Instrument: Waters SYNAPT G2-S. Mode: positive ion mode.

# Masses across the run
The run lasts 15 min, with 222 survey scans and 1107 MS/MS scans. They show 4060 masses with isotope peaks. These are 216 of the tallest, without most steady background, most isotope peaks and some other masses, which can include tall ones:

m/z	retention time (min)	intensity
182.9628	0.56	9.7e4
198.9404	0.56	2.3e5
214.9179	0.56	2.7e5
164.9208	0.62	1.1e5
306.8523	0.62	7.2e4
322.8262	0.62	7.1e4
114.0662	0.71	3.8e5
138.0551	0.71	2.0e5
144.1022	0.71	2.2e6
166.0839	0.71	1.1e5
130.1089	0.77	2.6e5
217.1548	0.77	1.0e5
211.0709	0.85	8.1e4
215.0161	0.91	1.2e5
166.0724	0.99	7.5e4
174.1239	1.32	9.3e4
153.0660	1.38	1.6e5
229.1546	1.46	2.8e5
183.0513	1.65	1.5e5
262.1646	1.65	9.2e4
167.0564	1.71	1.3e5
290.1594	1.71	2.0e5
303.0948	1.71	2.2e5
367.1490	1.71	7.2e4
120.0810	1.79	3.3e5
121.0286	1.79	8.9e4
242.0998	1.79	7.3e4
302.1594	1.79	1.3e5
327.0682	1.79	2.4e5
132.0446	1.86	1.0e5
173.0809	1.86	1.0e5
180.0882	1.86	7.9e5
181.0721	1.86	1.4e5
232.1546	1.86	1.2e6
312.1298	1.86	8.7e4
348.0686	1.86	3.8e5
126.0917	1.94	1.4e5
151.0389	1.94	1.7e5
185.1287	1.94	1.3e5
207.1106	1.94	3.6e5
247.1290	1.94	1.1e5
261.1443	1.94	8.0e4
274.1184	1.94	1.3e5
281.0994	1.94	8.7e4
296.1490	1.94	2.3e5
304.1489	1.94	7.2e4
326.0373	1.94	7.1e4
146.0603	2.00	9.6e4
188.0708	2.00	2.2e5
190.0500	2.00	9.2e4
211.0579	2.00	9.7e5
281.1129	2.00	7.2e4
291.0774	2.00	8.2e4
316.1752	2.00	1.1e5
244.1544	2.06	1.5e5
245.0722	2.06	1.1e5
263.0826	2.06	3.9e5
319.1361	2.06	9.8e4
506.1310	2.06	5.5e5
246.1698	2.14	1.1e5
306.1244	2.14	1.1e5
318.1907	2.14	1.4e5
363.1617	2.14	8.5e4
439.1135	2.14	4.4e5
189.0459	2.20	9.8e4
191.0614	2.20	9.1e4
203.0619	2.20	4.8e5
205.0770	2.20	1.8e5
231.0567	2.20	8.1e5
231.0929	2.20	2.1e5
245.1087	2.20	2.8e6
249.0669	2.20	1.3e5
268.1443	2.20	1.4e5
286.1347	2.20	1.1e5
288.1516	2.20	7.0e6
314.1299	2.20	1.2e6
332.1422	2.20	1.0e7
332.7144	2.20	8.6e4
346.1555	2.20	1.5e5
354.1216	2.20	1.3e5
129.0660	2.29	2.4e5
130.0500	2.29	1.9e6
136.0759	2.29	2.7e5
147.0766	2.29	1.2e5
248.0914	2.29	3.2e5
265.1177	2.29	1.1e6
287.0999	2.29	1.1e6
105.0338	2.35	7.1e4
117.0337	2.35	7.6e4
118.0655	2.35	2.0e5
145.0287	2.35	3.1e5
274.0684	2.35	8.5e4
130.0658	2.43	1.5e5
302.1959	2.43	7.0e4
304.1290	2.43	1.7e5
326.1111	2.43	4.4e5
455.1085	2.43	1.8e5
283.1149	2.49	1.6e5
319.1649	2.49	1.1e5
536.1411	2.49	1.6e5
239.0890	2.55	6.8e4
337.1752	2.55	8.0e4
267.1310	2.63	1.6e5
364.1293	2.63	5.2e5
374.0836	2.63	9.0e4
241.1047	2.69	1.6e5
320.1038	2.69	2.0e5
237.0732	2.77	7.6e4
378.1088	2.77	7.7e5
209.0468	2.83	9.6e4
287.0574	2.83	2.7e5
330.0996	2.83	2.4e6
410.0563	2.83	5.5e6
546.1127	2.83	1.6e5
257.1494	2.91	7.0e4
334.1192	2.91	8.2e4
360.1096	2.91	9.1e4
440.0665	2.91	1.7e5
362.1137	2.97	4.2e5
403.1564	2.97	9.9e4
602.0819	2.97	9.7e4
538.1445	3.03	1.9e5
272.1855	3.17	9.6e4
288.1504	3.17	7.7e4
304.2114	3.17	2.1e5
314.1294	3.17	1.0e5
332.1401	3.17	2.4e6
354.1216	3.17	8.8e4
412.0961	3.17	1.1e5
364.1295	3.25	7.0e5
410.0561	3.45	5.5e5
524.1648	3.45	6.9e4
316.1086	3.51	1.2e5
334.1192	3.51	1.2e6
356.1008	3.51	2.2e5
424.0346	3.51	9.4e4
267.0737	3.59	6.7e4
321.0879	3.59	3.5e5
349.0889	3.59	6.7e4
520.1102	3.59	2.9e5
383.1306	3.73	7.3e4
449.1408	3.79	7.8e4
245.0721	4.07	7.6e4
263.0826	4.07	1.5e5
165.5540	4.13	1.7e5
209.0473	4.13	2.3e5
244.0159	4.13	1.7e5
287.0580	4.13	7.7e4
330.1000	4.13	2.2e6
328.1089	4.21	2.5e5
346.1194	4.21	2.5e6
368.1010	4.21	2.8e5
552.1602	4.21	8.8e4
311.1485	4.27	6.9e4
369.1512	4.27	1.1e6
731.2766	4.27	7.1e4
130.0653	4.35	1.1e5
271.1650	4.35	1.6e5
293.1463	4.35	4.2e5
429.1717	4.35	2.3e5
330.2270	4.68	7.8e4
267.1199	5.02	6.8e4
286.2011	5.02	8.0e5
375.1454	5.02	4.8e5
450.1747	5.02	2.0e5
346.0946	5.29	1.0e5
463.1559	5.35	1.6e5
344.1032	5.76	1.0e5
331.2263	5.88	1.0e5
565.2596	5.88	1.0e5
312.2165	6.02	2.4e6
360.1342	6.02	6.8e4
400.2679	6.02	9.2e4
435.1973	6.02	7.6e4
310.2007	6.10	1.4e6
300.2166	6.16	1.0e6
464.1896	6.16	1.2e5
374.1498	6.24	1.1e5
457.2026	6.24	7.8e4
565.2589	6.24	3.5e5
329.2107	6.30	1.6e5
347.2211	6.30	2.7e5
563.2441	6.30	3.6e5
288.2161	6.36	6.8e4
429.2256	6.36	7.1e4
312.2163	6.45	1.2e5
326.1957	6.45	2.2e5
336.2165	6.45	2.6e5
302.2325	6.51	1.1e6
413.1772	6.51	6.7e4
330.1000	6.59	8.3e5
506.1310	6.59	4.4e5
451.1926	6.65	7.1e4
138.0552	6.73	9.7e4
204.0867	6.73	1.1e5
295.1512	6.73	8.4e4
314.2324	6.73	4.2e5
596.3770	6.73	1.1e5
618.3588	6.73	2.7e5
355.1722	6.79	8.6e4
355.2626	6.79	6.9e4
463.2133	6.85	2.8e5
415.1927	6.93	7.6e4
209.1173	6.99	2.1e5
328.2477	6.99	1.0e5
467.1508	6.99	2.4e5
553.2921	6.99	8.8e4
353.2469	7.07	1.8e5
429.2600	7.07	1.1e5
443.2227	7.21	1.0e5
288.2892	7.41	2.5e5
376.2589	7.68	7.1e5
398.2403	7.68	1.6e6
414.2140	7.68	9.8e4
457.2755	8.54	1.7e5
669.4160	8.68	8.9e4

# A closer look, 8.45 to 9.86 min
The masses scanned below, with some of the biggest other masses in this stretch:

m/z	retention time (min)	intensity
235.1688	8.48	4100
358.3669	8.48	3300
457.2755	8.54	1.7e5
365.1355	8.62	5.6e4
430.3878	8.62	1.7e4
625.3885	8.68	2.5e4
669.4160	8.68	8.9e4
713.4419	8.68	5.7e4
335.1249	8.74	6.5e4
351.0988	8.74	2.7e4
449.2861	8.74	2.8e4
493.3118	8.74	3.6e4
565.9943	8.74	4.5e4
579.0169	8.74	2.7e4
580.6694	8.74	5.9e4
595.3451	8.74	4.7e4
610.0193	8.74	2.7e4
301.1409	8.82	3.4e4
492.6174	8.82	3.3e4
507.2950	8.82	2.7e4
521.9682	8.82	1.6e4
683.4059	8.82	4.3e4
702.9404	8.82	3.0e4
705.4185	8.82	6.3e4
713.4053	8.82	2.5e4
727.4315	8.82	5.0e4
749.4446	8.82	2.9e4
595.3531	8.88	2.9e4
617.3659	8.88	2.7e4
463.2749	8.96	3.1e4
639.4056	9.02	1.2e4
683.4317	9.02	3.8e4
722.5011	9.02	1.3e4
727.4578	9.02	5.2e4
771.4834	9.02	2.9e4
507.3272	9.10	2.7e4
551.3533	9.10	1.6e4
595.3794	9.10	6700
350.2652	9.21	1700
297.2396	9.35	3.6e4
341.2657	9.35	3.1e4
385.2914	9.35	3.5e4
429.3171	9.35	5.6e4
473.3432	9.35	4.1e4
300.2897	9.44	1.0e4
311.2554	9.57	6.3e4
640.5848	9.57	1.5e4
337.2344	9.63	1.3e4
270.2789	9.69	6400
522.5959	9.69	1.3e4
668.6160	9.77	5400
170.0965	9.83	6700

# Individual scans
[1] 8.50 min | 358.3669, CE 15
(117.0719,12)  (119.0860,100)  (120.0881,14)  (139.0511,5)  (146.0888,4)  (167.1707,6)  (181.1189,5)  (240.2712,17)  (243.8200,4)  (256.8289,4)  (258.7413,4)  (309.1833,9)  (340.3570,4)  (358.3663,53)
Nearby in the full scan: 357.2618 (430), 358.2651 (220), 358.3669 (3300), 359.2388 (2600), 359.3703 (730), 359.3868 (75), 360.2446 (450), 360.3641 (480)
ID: Tentative composition C22H48NO2+. A better scan would help confirm this.

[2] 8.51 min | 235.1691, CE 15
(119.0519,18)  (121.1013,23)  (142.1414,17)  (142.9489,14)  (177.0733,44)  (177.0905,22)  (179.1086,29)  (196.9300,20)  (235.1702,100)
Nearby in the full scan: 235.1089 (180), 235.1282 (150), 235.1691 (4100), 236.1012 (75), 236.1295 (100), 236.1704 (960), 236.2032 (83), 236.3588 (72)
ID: Tentative composition C15H23O2+.

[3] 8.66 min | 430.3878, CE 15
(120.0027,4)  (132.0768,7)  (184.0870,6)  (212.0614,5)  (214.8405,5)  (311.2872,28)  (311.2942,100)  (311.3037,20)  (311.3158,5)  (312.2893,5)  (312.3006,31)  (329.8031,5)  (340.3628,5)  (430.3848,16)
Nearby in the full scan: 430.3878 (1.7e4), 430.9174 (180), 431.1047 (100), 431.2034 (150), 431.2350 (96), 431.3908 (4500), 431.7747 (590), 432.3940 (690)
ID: Tentatively bis(2-hydroxyethyl)-methyl-(2-octadecanoyloxyethyl)azanium, CCCCCCCCCCCCCCCCCC(=O)OCC[N+](C)(CCO)CCO or a related isomer (C25H52NO4, [M]+). A better scan would help confirm this.
Assigned peaks: 430.3848 precursor; 311.2942 C20H39O2+

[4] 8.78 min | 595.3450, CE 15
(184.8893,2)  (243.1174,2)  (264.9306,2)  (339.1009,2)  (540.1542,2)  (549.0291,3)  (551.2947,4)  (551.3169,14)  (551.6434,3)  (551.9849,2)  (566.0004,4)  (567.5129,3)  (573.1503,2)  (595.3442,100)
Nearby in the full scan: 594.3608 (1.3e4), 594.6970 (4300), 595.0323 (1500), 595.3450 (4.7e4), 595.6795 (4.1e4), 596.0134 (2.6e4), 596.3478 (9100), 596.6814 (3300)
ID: Reads as multiply charged ion. This ion alone may not settle the call. The spectrum may be mixed.

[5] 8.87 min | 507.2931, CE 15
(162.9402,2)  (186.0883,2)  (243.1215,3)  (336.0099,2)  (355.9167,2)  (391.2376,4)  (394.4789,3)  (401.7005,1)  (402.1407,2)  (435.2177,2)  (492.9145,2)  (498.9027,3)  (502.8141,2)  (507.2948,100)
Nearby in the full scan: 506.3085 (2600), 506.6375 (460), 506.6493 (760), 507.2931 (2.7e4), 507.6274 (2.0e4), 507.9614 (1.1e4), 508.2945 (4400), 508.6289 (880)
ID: Reads as multiply charged ion. This ion alone may not settle the call. The spectrum may be mixed.

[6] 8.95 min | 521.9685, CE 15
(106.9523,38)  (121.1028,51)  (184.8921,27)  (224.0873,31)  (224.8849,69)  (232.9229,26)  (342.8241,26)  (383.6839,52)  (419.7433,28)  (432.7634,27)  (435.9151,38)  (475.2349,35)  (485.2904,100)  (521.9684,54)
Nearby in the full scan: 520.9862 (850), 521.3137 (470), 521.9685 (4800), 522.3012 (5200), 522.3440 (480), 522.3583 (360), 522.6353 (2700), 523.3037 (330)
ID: Reads as multiply charged ion. This ion alone may not settle the call. The spectrum may be mixed.

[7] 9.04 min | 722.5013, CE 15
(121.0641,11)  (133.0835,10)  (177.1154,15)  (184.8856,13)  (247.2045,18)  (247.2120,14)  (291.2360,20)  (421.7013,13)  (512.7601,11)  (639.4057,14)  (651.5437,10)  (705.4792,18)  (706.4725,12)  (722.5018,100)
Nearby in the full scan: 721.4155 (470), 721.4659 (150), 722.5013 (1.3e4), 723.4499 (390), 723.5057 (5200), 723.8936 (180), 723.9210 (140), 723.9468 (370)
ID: Tentative composition C37H72NO12+.

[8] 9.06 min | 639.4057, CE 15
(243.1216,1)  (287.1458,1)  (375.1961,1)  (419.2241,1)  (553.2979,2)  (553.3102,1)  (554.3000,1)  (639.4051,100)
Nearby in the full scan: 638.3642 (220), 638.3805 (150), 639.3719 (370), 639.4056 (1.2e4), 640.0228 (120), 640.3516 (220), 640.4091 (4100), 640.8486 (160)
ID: Tentatively Nonoxynol-9, CCCCCCCCCc1ccc(OCCOCCOCCOCCOCCOCCOCCOCCOCCO)cc1 (C33H60O10, [M+Na]+). This ion alone may not settle the call.
Assigned peaks: 639.4051 precursor; 553.2979 C27H46NaO10+ loss of C6H14; 419.2241 C18H36NaO9+; 375.1961 C16H32NaO8+

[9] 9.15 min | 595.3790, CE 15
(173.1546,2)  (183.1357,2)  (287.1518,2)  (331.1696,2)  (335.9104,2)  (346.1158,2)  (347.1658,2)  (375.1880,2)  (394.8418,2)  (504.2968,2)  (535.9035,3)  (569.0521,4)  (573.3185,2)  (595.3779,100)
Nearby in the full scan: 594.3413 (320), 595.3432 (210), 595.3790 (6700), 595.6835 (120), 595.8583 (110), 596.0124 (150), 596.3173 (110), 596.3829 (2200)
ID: Tentative composition C31H56NaO9+. This ion alone may not settle the call.

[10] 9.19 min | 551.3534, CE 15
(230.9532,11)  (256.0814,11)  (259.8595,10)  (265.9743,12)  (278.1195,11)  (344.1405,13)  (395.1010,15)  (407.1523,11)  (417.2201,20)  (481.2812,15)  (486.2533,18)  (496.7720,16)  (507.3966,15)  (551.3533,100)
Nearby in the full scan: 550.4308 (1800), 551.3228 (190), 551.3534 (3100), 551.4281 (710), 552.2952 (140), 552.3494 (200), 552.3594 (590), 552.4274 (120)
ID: Ion formula C29H52NaO8+; adduct and structure open. A better scan would help confirm this. Some main peaks are unassigned, so the spectrum may be mixed.

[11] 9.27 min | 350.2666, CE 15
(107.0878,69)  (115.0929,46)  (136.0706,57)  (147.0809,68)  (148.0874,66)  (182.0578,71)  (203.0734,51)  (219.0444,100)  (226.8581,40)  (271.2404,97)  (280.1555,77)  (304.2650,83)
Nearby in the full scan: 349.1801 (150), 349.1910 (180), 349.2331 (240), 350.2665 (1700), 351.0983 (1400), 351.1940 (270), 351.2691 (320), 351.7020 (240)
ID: Tentative composition C19H37NNaO3+. This ion alone may not settle the call.

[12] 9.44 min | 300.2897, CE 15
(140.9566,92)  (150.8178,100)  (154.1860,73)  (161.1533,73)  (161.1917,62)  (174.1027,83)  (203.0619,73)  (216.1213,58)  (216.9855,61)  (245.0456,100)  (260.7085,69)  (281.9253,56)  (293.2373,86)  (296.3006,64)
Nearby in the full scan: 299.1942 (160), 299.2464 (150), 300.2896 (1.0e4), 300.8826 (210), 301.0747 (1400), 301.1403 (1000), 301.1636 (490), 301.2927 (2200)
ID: Tentative composition C18H38NO2+. Some main peaks are unassigned, so the spectrum may be mixed.

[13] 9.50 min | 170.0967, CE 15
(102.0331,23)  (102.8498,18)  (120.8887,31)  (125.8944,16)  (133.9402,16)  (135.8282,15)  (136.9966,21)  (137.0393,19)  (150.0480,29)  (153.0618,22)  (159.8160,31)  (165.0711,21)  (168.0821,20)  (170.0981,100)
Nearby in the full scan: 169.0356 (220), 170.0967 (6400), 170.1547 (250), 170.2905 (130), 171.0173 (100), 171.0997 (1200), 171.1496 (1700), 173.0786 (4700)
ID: Ion formula C12H12N+; adduct and structure open. A better scan would help confirm this. Some main peaks are unassigned, so the spectrum may be mixed.

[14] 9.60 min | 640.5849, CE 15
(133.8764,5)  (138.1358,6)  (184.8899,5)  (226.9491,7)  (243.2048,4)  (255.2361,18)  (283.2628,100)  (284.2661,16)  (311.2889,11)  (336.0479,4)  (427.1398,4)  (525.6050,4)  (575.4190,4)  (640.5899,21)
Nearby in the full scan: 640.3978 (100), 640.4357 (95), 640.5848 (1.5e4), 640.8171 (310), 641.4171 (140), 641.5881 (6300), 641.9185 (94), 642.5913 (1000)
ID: Tentative composition C39H78NO5+. A better scan would help confirm this.
Assigned peaks: 640.5899 precursor; 283.2628 C18H35O2+

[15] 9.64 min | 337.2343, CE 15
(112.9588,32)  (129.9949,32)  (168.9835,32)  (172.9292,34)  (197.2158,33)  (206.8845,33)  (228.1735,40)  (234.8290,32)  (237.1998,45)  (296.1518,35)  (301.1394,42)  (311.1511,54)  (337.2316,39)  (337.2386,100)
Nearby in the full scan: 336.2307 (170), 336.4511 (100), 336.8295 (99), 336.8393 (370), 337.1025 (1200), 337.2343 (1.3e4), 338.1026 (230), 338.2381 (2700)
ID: Tentative composition C18H34NaO4+. This ion alone may not settle the call. Some main peaks are unassigned, so the spectrum may be mixed.

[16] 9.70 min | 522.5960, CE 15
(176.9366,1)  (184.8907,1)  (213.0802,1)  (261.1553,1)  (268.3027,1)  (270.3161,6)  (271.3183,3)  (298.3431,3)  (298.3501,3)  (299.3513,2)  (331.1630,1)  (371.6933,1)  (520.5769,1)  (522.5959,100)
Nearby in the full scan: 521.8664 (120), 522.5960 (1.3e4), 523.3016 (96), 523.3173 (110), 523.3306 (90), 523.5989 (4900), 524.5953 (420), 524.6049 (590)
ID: Tentative composition C36H76N+.

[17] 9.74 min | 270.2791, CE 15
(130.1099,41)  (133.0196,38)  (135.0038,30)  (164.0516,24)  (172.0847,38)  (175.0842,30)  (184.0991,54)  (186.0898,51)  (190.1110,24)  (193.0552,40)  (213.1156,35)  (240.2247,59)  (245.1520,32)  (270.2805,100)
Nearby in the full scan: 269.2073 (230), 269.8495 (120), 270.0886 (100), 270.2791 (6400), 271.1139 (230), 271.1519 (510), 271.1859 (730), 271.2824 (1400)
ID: Ion formula C17H36NO+; adduct and structure open. A better scan would help confirm this. Some main peaks are unassigned, so the spectrum may be mixed.

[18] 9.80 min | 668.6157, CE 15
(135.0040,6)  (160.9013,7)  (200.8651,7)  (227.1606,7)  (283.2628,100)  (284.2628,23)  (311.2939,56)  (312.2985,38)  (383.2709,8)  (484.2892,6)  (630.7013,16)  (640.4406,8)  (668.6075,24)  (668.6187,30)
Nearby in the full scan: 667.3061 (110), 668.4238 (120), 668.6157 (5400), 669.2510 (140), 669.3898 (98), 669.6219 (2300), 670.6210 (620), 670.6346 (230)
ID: Tentative composition C41H82NO5+. A better scan would help confirm this.
Assigned peaks: 668.6187 precursor; 311.2939 C20H39O2+; 283.2628 C18H35O2+

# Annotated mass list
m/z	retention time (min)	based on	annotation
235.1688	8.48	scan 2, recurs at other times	tentatively C15H23O2+ (perhaps background, or a peak's tail)
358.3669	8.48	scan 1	tentatively C22H48NO2+
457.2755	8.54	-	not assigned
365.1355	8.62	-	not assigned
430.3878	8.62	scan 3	tentatively bis(2-hydroxyethyl)-methyl-(2-octadecanoyloxyethyl)azanium or an isomer, C25H52NO4 [M]+, usually a lab contaminant
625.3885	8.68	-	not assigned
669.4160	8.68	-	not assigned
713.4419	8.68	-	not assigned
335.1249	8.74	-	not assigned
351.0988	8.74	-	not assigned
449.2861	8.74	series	likely a PEG-type polymer or detergent, in a series 44.026 Da apart in neutral mass
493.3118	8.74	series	likely a PEG-type polymer or detergent, in a series 44.026 Da apart in neutral mass
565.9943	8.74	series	likely a PEG-type polymer or detergent, in a series 44.026 Da apart in neutral mass
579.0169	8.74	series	likely a PEG-type polymer or detergent, in a series 44.026 Da apart in neutral mass
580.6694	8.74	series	likely a PEG-type polymer or detergent, in a series 44.026 Da apart in neutral mass
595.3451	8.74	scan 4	probably a multiply charged ion, in a PEG-type series, so probably a contaminant
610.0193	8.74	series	likely a PEG-type polymer or detergent, in a series 44.026 Da apart in neutral mass
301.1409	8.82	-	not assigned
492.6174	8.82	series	likely a PEG-type polymer or detergent, in a series 44.026 Da apart in neutral mass
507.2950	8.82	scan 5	probably a multiply charged ion, in a PEG-type series, so probably a contaminant
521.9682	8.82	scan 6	probably a multiply charged ion, in a PEG-type series, so probably a contaminant
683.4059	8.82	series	likely a PEG-type polymer or detergent, in a series 44.026 Da apart in neutral mass
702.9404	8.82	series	likely a PEG-type polymer or detergent, in a series 44.026 Da apart in neutral mass
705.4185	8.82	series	likely a PEG-type polymer or detergent, in a series 44.026 Da apart in neutral mass
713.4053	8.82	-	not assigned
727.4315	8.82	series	likely a PEG-type polymer or detergent, in a series 44.026 Da apart in neutral mass
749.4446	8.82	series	likely a PEG-type polymer or detergent, in a series 44.026 Da apart in neutral mass
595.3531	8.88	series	likely a PEG-type polymer or detergent, in a series 44.026 Da apart in neutral mass
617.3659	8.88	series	likely a PEG-type polymer or detergent, in a series 44.026 Da apart in neutral mass
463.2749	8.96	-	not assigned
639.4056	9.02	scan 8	tentatively Nonoxynol-9, C33H60O10 [M+Na]+, usually a lab contaminant
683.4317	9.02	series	likely a PEG-type polymer or detergent, in a series 44.026 Da apart in neutral mass
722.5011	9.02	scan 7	tentatively C37H72NO12+
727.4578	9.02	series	likely a PEG-type polymer or detergent, in a series 44.026 Da apart in neutral mass
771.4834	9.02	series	likely a PEG-type polymer or detergent, in a series 44.026 Da apart in neutral mass
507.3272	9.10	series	likely a PEG-type polymer or detergent, in a series 44.026 Da apart in neutral mass
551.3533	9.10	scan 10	probably C29H52NaO8+ (the spectrum may be mixed), in a PEG-type series, so probably a contaminant
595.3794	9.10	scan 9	tentatively C31H56NaO9+, in a PEG-type series, so probably a contaminant
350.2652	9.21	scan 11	tentatively C19H37NNaO3+
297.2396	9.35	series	likely a PEG-type polymer or detergent, in a series 44.026 Da apart in neutral mass
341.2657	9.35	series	likely a PEG-type polymer or detergent, in a series 44.026 Da apart in neutral mass
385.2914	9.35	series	likely a PEG-type polymer or detergent, in a series 44.026 Da apart in neutral mass
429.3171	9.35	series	likely a PEG-type polymer or detergent, in a series 44.026 Da apart in neutral mass
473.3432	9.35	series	likely a PEG-type polymer or detergent, in a series 44.026 Da apart in neutral mass
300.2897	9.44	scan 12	tentatively C18H38NO2+ (the spectrum may be mixed)
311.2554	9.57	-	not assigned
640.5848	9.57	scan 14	tentatively C39H78NO5+
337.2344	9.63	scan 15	tentatively C18H34NaO4+ (the spectrum may be mixed)
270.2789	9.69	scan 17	probably C17H36NO+ (the spectrum may be mixed)
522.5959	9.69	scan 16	tentatively C36H76N+
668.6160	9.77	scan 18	tentatively C41H82NO5+
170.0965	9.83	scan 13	probably C12H12N+ (the spectrum may be mixed)